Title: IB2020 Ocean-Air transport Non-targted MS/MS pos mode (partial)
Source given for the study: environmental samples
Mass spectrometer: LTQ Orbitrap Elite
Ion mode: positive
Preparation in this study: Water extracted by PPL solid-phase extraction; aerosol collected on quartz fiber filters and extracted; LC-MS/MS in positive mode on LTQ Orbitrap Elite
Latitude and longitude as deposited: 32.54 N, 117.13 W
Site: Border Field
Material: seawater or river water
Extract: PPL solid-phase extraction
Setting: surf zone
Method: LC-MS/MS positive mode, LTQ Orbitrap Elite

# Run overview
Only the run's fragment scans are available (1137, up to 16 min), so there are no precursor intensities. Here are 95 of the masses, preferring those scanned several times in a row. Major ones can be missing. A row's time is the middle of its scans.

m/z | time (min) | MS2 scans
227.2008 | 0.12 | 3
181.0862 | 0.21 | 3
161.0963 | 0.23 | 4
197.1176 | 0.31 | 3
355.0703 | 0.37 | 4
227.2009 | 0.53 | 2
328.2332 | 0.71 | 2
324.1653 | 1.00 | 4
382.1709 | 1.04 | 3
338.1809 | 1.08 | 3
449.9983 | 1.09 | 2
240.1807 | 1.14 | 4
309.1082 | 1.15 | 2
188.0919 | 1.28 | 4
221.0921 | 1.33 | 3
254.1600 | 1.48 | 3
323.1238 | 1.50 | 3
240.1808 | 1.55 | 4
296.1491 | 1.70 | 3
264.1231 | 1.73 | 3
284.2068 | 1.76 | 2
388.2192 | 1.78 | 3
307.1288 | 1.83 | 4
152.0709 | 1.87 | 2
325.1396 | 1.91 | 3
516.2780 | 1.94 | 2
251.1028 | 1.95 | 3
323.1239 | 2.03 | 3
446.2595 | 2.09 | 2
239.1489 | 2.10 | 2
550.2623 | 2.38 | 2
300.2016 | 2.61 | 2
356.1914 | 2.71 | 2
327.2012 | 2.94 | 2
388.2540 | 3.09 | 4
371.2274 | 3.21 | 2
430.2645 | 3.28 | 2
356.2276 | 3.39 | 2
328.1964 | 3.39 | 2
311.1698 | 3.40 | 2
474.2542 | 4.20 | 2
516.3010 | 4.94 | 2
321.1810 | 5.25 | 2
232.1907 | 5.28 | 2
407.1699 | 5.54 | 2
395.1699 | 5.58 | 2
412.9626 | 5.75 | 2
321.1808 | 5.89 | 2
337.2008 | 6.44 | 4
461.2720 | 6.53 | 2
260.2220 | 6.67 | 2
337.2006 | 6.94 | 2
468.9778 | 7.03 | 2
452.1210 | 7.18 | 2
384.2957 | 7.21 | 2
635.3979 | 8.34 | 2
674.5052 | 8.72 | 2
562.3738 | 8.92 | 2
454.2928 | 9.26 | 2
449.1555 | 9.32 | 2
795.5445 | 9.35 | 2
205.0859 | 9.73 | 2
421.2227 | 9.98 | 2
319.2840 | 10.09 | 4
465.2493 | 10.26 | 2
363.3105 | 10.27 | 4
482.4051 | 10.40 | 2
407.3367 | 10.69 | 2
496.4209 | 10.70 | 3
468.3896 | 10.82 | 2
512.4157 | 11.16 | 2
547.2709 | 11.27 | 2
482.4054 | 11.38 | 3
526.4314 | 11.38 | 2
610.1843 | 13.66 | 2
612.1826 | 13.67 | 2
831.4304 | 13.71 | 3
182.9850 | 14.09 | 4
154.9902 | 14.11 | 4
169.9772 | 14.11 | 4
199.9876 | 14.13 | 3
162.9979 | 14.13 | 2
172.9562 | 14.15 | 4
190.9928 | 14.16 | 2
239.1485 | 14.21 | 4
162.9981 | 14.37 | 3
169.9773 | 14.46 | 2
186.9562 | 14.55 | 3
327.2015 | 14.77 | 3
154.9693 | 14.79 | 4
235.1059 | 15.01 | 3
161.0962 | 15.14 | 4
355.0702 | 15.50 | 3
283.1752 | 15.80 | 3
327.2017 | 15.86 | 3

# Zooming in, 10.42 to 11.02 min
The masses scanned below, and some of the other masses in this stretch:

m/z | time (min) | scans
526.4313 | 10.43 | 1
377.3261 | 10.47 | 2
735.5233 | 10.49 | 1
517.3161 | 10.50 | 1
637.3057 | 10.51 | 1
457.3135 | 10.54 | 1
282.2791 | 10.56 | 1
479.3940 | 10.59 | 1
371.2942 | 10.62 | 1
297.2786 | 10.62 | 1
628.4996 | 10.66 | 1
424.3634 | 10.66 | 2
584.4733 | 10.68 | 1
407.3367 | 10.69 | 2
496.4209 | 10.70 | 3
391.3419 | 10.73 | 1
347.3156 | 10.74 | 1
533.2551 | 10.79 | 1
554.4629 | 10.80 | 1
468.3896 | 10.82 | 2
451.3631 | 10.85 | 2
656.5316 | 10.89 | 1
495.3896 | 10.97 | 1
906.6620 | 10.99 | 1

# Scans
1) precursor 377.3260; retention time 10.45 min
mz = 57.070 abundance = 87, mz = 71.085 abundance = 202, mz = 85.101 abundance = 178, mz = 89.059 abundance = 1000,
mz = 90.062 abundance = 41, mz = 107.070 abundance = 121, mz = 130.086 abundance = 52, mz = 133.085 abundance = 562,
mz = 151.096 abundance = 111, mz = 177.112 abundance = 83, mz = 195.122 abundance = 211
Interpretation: [M+H]+ of C21H44O5; a weak lead is 2-[2-[2-(2-tridecoxyethoxy)ethoxy]ethoxy]ethanol, CCCCCCCCCCCCCOCCOCCOCCOCCO or something close to it.
Fragment ions: 57.070 = C4H9+ | 71.085 = C5H11+ | 85.101 = C6H13+ | 107.070 = C4H11O3+ | 151.096 = C6H15O4+ | 195.122 = C8H19O5+

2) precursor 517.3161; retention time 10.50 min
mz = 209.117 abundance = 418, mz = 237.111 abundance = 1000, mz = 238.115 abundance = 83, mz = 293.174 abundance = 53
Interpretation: Ion C30H45O7+, likely [M+H]+ of C30H44O7; structure open.
Fragment ions: 209.117 = C12H17O3+ | 237.111 = C13H17O4+ | 293.174 = C17H25O4+

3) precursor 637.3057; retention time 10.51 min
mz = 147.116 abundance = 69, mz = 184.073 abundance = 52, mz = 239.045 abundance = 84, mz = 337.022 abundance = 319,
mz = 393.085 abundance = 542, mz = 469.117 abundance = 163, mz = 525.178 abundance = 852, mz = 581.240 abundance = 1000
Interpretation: Tentatively CC(C)(C)c1ccc(OP2(=O)OCC3(CO2)COP(=O)(Oc2ccc(C(C)(C)C)cc2C(C)(C)C)OC3)c(C(C)(C)C)c1 (C33H50O8P2, [M+H]+).
Chance of each structure for C33H50O8P2 [M+H]+: CC(C)(C)c1ccc(OP2(=O)OCC3(CO2)COP(=O)(Oc2ccc(C(C)(C)C)cc2C(C)(C)C)OC3)c(C(C)(C)C)c1: 64% | none of these: 36%
Fragment ions: 147.116 = C11H15+ | 337.022 = C11H15O8P2+ | 393.085 = C15H23O8P2+ | 469.117 = C21H27O8P2+ | 525.178 = C25H35O8P2+ | 581.240 = C29H43O8P2+ loss of C4H8

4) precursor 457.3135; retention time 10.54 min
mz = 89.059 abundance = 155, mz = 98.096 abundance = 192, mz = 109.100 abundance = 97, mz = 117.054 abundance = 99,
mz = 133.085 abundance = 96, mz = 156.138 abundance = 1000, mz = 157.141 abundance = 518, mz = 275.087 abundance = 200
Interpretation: The ion is C23H46NaO7+. This ion alone may not settle the call.

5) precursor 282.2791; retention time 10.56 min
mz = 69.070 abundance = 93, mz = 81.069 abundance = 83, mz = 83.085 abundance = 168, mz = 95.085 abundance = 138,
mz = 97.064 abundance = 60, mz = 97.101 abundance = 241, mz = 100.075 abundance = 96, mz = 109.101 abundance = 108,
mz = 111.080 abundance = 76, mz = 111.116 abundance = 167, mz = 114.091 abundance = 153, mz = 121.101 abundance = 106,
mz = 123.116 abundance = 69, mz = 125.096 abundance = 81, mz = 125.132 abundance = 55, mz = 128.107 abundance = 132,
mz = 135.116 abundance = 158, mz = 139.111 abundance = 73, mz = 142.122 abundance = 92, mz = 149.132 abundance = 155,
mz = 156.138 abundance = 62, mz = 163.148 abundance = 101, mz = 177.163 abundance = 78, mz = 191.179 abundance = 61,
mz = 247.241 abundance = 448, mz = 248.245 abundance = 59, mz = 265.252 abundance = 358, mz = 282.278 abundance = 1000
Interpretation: A weak lead: FA 18:1 amide, C18H35NO, [M+H]+.
Fragment ions: 69.070 = C5H9+ | 81.069 = C6H9+ | 83.085 = C6H11+ | 95.085 = C7H11+ | 97.064 = C6H9O+ | 97.101 = C7H13+ | 100.075 = C5H10NO+ | 109.101 = C8H13+ | 111.080 = C7H11O+ | 111.116 = C8H15+ | 114.091 = C6H12NO+ | 121.101 = C9H13+ | 123.116 = C9H15+ | 125.096 = C8H13O+ | 125.132 = C9H17+ | 128.107 = C7H14NO+ | 135.116 = C10H15+ | 139.111 = C9H15O+ | 142.122 = C8H16NO+ | 149.132 = C11H17+ | 156.138 = C9H18NO+ | 247.241 = C18H31+ loss of H2O + NH3 | 265.252 = C18H33O+ loss of NH3 | 282.278 = precursor

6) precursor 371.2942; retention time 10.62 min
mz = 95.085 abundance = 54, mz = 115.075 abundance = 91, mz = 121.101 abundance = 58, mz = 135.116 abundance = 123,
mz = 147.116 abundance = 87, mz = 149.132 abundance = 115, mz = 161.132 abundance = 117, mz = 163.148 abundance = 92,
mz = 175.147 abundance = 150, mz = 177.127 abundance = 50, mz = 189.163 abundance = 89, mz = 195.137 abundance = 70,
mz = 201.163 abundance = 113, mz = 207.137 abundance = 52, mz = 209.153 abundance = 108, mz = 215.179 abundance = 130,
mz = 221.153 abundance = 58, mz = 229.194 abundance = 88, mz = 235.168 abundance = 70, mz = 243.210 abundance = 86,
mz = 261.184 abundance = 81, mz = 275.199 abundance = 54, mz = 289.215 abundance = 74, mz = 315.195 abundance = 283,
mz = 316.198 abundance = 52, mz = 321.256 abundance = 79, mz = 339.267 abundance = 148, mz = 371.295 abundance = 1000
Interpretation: The ion is C25H39O2+.
Fragment ions: 95.085 = C7H11+ | 115.075 = C6H11O2+ | 121.101 = C9H13+ | 135.116 = C10H15+ | 147.116 = C11H15+ | 149.132 = C11H17+ | 161.132 = C12H17+ | 163.148 = C12H19+ | 175.147 = C13H19+ | 177.127 = C12H17O+ | 189.163 = C14H21+ | 195.137 = C12H19O2+ | 201.163 = C15H21+ | 207.137 = C13H19O2+ | 209.153 = C13H21O2+ | 215.179 = C16H23+ | 221.153 = C14H21O2+ | 229.194 = C17H25+ | 235.168 = C15H23O2+ | 243.210 = C18H27+ | 261.184 = C17H25O2+ | 275.199 = C18H27O2+ loss of C7H12 | 289.215 = C19H29O2+ loss of C6H10 | 321.256 = C24H33+ | 339.267 = C24H35O+ loss of CH4O | 371.295 = precursor

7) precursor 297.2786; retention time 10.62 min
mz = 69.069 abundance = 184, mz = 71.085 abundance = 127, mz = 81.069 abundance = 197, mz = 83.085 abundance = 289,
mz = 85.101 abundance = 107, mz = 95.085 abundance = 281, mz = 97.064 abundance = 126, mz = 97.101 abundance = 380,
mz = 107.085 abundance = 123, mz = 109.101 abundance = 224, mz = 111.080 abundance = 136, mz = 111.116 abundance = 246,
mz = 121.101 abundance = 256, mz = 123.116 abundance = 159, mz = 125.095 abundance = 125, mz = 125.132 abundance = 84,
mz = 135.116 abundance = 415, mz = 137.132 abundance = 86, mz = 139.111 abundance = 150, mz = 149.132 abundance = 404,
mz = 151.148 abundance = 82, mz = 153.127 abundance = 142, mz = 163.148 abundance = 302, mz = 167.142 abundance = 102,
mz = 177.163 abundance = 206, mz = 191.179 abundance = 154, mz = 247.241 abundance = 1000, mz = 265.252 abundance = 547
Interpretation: Ion C19H37O2+, likely [M+H]+ of C19H36O2; structure open.
Fragment ions: 69.069 = C5H9+ | 71.085 = C5H11+ | 81.069 = C6H9+ | 83.085 = C6H11+ | 85.101 = C6H13+ | 95.085 = C7H11+ | 97.064 = C6H9O+ | 97.101 = C7H13+ | 107.085 = C8H11+ | 109.101 = C8H13+ | 111.080 = C7H11O+ | 111.116 = C8H15+ | 121.101 = C9H13+ | 123.116 = C9H15+ | 125.095 = C8H13O+ | 125.132 = C9H17+ | 135.116 = C10H15+ | 137.132 = C10H17+ | 139.111 = C9H15O+ | 149.132 = C11H17+ | 151.148 = C11H19+ | 153.127 = C10H17O+ | 163.148 = C12H19+ | 167.142 = C11H19O+ | 247.241 = C18H31+ | 265.252 = C18H33O+ loss of CH4O

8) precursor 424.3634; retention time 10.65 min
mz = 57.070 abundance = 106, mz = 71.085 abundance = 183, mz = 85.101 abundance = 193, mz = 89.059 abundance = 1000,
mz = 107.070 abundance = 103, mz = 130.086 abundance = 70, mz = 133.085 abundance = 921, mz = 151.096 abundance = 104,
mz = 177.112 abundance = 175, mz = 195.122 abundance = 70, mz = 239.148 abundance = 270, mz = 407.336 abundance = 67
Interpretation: Likely Laureth-5, CCCCCCCCCCCCOCCOCCOCCOCCOCCO or a close isomer (C22H46O6, [M+NH4]+).
Fragment ions: 57.070 = C4H9+ | 71.085 = C5H11+ | 85.101 = C6H13+ | 107.070 = C4H11O3+ | 151.096 = C6H15O4+ | 195.122 = C8H19O5+ | 239.148 = C10H23O6+ | 407.336 = C22H47O6+ loss of NH3

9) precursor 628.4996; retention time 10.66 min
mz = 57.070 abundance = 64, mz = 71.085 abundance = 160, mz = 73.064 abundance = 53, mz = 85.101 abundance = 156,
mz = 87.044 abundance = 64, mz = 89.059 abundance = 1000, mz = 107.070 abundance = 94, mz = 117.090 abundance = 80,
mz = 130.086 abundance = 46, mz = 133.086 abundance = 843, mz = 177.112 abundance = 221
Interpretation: Ion C32H70NO10+, likely [M+NH4]+ of C32H66O10; structure open. Likely class: Organooxygen compounds.
Fragment ions: 57.070 = C4H9+ | 71.085 = C5H11+ | 73.064 = C4H9O+ | 85.101 = C6H13+ | 87.044 = C4H7O2+ | 89.059 = C4H9O2+ | 107.070 = C4H11O3+ | 117.090 = C6H13O2+ | 133.086 = C6H13O3+ | 177.112 = C8H17O4+

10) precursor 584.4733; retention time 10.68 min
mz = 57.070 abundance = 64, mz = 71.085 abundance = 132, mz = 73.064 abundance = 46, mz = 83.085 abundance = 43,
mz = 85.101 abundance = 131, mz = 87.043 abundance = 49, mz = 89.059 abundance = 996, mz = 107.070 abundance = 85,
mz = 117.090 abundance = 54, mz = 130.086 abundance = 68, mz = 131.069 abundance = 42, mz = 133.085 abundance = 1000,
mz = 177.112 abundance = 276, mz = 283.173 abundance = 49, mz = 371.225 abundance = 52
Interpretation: [M+NH4]+ of C30H62O9; a weak lead is CCCCCCCCCCCCCCOCCOCCOCCOCCOCCOCCOCCOCCO or something close to it.
Chance of each structure for C30H62O9 [M+NH4]+: CCCCCCCCCCCCCCOCCOCCOCCOCCOCCOCCOCCOCCO: 42% | none of these: 58%
Fragment ions: 57.070 = C4H9+ | 71.085 = C5H11+ | 73.064 = C4H9O+ | 83.085 = C6H11+ | 85.101 = C6H13+ | 87.043 = C4H7O2+ | 89.059 = C4H9O2+ | 107.070 = C4H11O3+ | 117.090 = C6H13O2+ | 131.069 = C6H11O3+ | 133.085 = C6H13O3+ | 177.112 = C8H17O4+

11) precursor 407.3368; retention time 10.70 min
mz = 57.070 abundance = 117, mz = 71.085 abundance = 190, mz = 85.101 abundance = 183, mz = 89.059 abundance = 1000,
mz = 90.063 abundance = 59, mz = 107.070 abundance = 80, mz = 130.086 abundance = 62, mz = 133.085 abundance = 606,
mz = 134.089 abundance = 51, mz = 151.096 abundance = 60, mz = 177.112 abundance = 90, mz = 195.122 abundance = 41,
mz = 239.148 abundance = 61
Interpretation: Elutes with scan 8, and the two masses fit one molecule, C22H46O6, as [M+NH4]+ there and [M+H]+ here. [M+H]+ of Laureth-5 (C22H46O6); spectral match. CCCCCCCCCCCCOCCOCCOCCOCCOCCO Branching and double-bond position are not determined by this spectrum.
Fragment ions: 57.070 = C4H9+ | 71.085 = C5H11+ | 85.101 = C6H13+ | 151.096 = C6H15O4+ | 195.122 = C8H19O5+ | 239.148 = C10H23O6+

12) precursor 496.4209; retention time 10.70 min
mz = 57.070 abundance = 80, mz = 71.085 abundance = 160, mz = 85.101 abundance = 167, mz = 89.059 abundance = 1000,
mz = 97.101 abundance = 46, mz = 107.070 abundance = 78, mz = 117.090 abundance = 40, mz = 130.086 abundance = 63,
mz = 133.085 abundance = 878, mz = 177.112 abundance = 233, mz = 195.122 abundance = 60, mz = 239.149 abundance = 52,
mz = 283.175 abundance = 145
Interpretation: [M+NH4]+ of C26H54O7; a weak lead is 3,6,9,12,15,18-Hexaoxadotriacontan-1-ol, CCCCCCCCCCCCCCOCCOCCOCCOCCOCCOCCO or something close to it.
Chance of each structure for C26H54O7 [M+NH4]+: 3,6,9,12,15,18-Hexaoxadotriacontan-1-ol, CCCCCCCCCCCCCCOCCOCCOCCOCCOCCOCCO: 35% | none of these: 65%
Fragment ions: 57.070 = C4H9+ | 71.085 = C5H11+ | 85.101 = C6H13+ | 97.101 = C7H13+ | 107.070 = C4H11O3+ | 117.090 = C6H13O2+ | 195.122 = C8H19O5+ | 239.149 = C10H23O6+ | 283.175 = C12H27O7+

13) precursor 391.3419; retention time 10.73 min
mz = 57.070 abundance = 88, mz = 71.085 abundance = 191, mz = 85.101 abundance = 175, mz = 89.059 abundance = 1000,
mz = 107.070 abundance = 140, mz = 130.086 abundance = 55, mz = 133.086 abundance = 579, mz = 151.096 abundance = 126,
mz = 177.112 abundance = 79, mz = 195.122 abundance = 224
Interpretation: [M+H]+ of C22H46O5; a weak lead is 2-[2-[2-(2-tetradecoxyethoxy)ethoxy]ethoxy]ethanol, CCCCCCCCCCCCCCOCCOCCOCCOCCO or something close to it.
Fragment ions: 57.070 = C4H9+ | 71.085 = C5H11+ | 85.101 = C6H13+ | 107.070 = C4H11O3+ | 151.096 = C6H15O4+ | 195.122 = C8H19O5+

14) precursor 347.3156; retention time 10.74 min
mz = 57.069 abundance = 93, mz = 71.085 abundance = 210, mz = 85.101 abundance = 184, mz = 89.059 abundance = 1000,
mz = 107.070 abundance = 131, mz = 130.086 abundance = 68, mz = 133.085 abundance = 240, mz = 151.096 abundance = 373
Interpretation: Likely 2-[2-(2-tetradecoxyethoxy)ethoxy]ethanol, CCCCCCCCCCCCCCOCCOCCOCCO or a close isomer (C20H42O4, [M+H]+).
Fragment ions: 57.069 = C4H9+ | 71.085 = C5H11+ | 85.101 = C6H13+ | 107.070 = C4H11O3+ | 151.096 = C6H15O4+

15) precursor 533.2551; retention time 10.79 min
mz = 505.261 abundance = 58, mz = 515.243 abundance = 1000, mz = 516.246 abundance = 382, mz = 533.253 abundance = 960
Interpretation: Tentative composition C33H33N4O3+.
Fragment ions: 515.243 = C33H31N4O2+ loss of H2O | 533.253 = precursor

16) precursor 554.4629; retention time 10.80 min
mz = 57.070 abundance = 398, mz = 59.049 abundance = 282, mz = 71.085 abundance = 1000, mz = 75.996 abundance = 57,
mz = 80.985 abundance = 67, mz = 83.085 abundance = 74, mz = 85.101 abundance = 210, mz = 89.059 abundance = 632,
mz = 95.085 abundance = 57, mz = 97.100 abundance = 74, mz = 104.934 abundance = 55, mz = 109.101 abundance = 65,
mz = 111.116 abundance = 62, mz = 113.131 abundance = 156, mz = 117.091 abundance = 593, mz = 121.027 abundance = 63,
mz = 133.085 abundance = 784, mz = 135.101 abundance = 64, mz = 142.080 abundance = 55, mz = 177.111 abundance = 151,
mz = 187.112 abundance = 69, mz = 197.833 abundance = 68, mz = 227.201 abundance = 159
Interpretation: Ion C29H64NO8+, likely [M+NH4]+ of C29H60O8; structure open.
Chance of each structure for C29H60O8 [M+NH4]+: CCCCCCCCOCC(C)OCC(C)OCC(C)OCC(C)OCC(C)OCC(C)OCC(C)O (in silico): 12% | CCCCCCCCCCCCCCCOCCOCCOCCOCCOCCOCCOCCO: 5% | CCCCCCCCCCCCOCC(C)OCC(C)OCC(C)OCCOCCOCCOCCO: 4% | CCCCCCCCCCCOCC(C)OCC(C)OCC(C)OCC(C)OCCOCCOCCO (in silico): 3% | none of these: 76%
Fragment ions: 57.070 = C4H9+ | 59.049 = C3H7O+ | 71.085 = C5H11+ | 83.085 = C6H11+ | 85.101 = C6H13+ | 95.085 = C7H11+ | 97.100 = C7H13+ | 109.101 = C8H13+ | 111.116 = C8H15+ | 113.131 = C8H17+ | 117.091 = C6H13O2+ | 121.027 = C7H5O2+ | 135.101 = C6H15O3+ | 187.112 = C13H15O+ | 227.201 = C14H27O2+

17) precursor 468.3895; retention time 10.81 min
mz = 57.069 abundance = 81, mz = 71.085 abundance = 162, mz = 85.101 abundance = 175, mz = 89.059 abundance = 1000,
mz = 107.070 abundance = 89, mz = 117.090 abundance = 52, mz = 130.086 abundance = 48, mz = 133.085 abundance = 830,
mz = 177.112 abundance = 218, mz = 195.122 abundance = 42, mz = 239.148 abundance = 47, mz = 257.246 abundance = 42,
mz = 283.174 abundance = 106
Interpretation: Ion C24H54NO7+, likely [M+NH4]+ of C24H50O7; structure open.
Chance of each structure for C24H50O7 [M+NH4]+: Hexaethylene glycol monododecyl ether, CCCCCCCCCCCCOCCOCCOCCOCCOCCOCCO: 38% | CCCCCCCCCCC(C)OCCOCCOCCOCCOCCOCCO (in silico): 5% | none of these: 57%
Fragment ions: 57.069 = C4H9+ | 71.085 = C5H11+ | 85.101 = C6H13+ | 107.070 = C4H11O3+ | 117.090 = C6H13O2+ | 195.122 = C8H19O5+ | 239.148 = C10H23O6+ | 257.246 = C16H33O2+ | 283.174 = C12H27O7+

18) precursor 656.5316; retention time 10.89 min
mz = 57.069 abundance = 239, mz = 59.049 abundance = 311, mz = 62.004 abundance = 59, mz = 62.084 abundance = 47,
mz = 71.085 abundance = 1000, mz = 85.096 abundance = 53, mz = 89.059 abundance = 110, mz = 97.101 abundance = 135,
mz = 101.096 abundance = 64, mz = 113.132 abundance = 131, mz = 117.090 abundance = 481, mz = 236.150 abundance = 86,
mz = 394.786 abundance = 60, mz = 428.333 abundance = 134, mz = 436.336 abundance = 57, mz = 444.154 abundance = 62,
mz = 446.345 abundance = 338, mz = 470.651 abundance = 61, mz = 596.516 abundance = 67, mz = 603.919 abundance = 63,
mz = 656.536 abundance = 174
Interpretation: Ion C34H74NO10+, likely [M+NH4]+ of C34H70O10; structure open. Likely class: Organooxygen compounds.
Fragment ions: 57.069 = C4H9+ | 59.049 = C3H7O+ | 71.085 = C5H11+ | 97.101 = C7H13+ | 101.096 = C6H13O+ | 113.132 = C8H17+ | 117.090 = C6H13O2+

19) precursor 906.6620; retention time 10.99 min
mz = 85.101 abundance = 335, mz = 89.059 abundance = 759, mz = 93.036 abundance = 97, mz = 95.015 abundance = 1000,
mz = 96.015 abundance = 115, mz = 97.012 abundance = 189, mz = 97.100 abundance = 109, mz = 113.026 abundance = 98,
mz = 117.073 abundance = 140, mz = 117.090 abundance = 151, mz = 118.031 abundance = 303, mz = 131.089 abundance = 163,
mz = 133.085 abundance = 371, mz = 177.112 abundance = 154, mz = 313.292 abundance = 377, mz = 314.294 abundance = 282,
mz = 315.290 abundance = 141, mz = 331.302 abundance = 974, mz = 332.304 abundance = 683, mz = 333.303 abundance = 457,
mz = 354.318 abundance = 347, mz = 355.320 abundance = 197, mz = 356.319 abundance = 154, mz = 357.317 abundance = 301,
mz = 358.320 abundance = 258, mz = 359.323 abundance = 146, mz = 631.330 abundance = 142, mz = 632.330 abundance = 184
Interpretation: By mass alone: 133.085 C6H13O3+, 117.090 C6H13O2+, 97.100 C7H13+, 89.059 C4H9O2+, 85.101 C6H13+. Often a marker: 133.085 (polyethylene glycol unit), 89.059 (polyethylene glycol unit); isomers are possible.

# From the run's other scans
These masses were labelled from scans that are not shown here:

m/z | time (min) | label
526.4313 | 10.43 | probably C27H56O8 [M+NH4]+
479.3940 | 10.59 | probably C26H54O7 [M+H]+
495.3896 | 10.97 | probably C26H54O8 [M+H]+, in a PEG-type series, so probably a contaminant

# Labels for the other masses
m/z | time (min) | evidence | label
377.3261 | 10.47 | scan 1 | tentatively 2-[2-[2-(2-tridecoxyethoxy)ethoxy]ethoxy]ethanol or an isomer, C21H44O5 [M+H]+, usually a lab contaminant
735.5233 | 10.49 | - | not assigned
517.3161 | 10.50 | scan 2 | probably C30H44O7 [M+H]+
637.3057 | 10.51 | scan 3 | tentatively CC(C)(C)c1ccc(OP2(=O)OCC3(CO2)COP(=O)(Oc2ccc(C(C)(C)C)cc2C(C)(C)C)OC3)c(C(C)(C)C)c1, C33H50O8P2 [M+H]+, usually a lab contaminant
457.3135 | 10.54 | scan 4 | probably C23H46NaO7+
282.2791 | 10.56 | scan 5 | tentatively FA 18:1 amide, C18H35NO [M+H]+, usually a lab contaminant
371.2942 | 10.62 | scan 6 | C25H39O2+
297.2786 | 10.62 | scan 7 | probably C19H36O2 [M+H]+
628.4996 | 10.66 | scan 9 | probably C32H66O10 [M+NH4]+
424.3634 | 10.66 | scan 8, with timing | probably [M+NH4]+ of the molecule that gives 407.3367 (putatively Laureth-5 or an isomer), usually a lab contaminant
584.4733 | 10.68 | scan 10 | tentatively CCCCCCCCCCCCCCOCCOCCOCCOCCOCCOCCOCCOCCO or an isomer, C30H62O9 [M+NH4]+, usually a lab contaminant
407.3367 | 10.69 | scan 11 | putatively Laureth-5 or an isomer, C22H46O6 [M+H]+, usually a lab contaminant
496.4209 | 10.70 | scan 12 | tentatively 3,6,9,12,15,18-Hexaoxadotriacontan-1-ol or an isomer, C26H54O7 [M+NH4]+, usually a lab contaminant
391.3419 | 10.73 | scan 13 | tentatively 2-[2-[2-(2-tetradecoxyethoxy)ethoxy]ethoxy]ethanol or an isomer, C22H46O5 [M+H]+, usually a lab contaminant
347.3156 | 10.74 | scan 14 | likely 2-[2-(2-tetradecoxyethoxy)ethoxy]ethanol or an isomer, C20H42O4 [M+H]+, usually a lab contaminant
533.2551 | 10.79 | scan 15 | tentatively C33H33N4O3+
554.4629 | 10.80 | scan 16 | probably C29H60O8 [M+NH4]+
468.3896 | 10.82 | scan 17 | probably C24H50O7 [M+NH4]+, in a PEG-type series, so probably a contaminant
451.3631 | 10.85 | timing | probably [M+H]+ of the molecule that gives 468.3896 (C24H50O7), in a PEG-type series, so probably a contaminant
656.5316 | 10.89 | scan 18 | probably C34H70O10 [M+NH4]+
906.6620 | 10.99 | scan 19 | not assigned

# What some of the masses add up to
- At 10.69 min, 2 masses probably come from one molecule, putatively Laureth-5 or an isomer (C22H46O6), usually a lab contaminant: 407.3367 [M+H]+ and 424.3634 [M+NH4]+.
- At 10.82 min, 2 masses probably come from one molecule, C24H50O7, in a PEG-type series, so probably a contaminant: 468.3896 [M+NH4]+ and 451.3631 [M+H]+.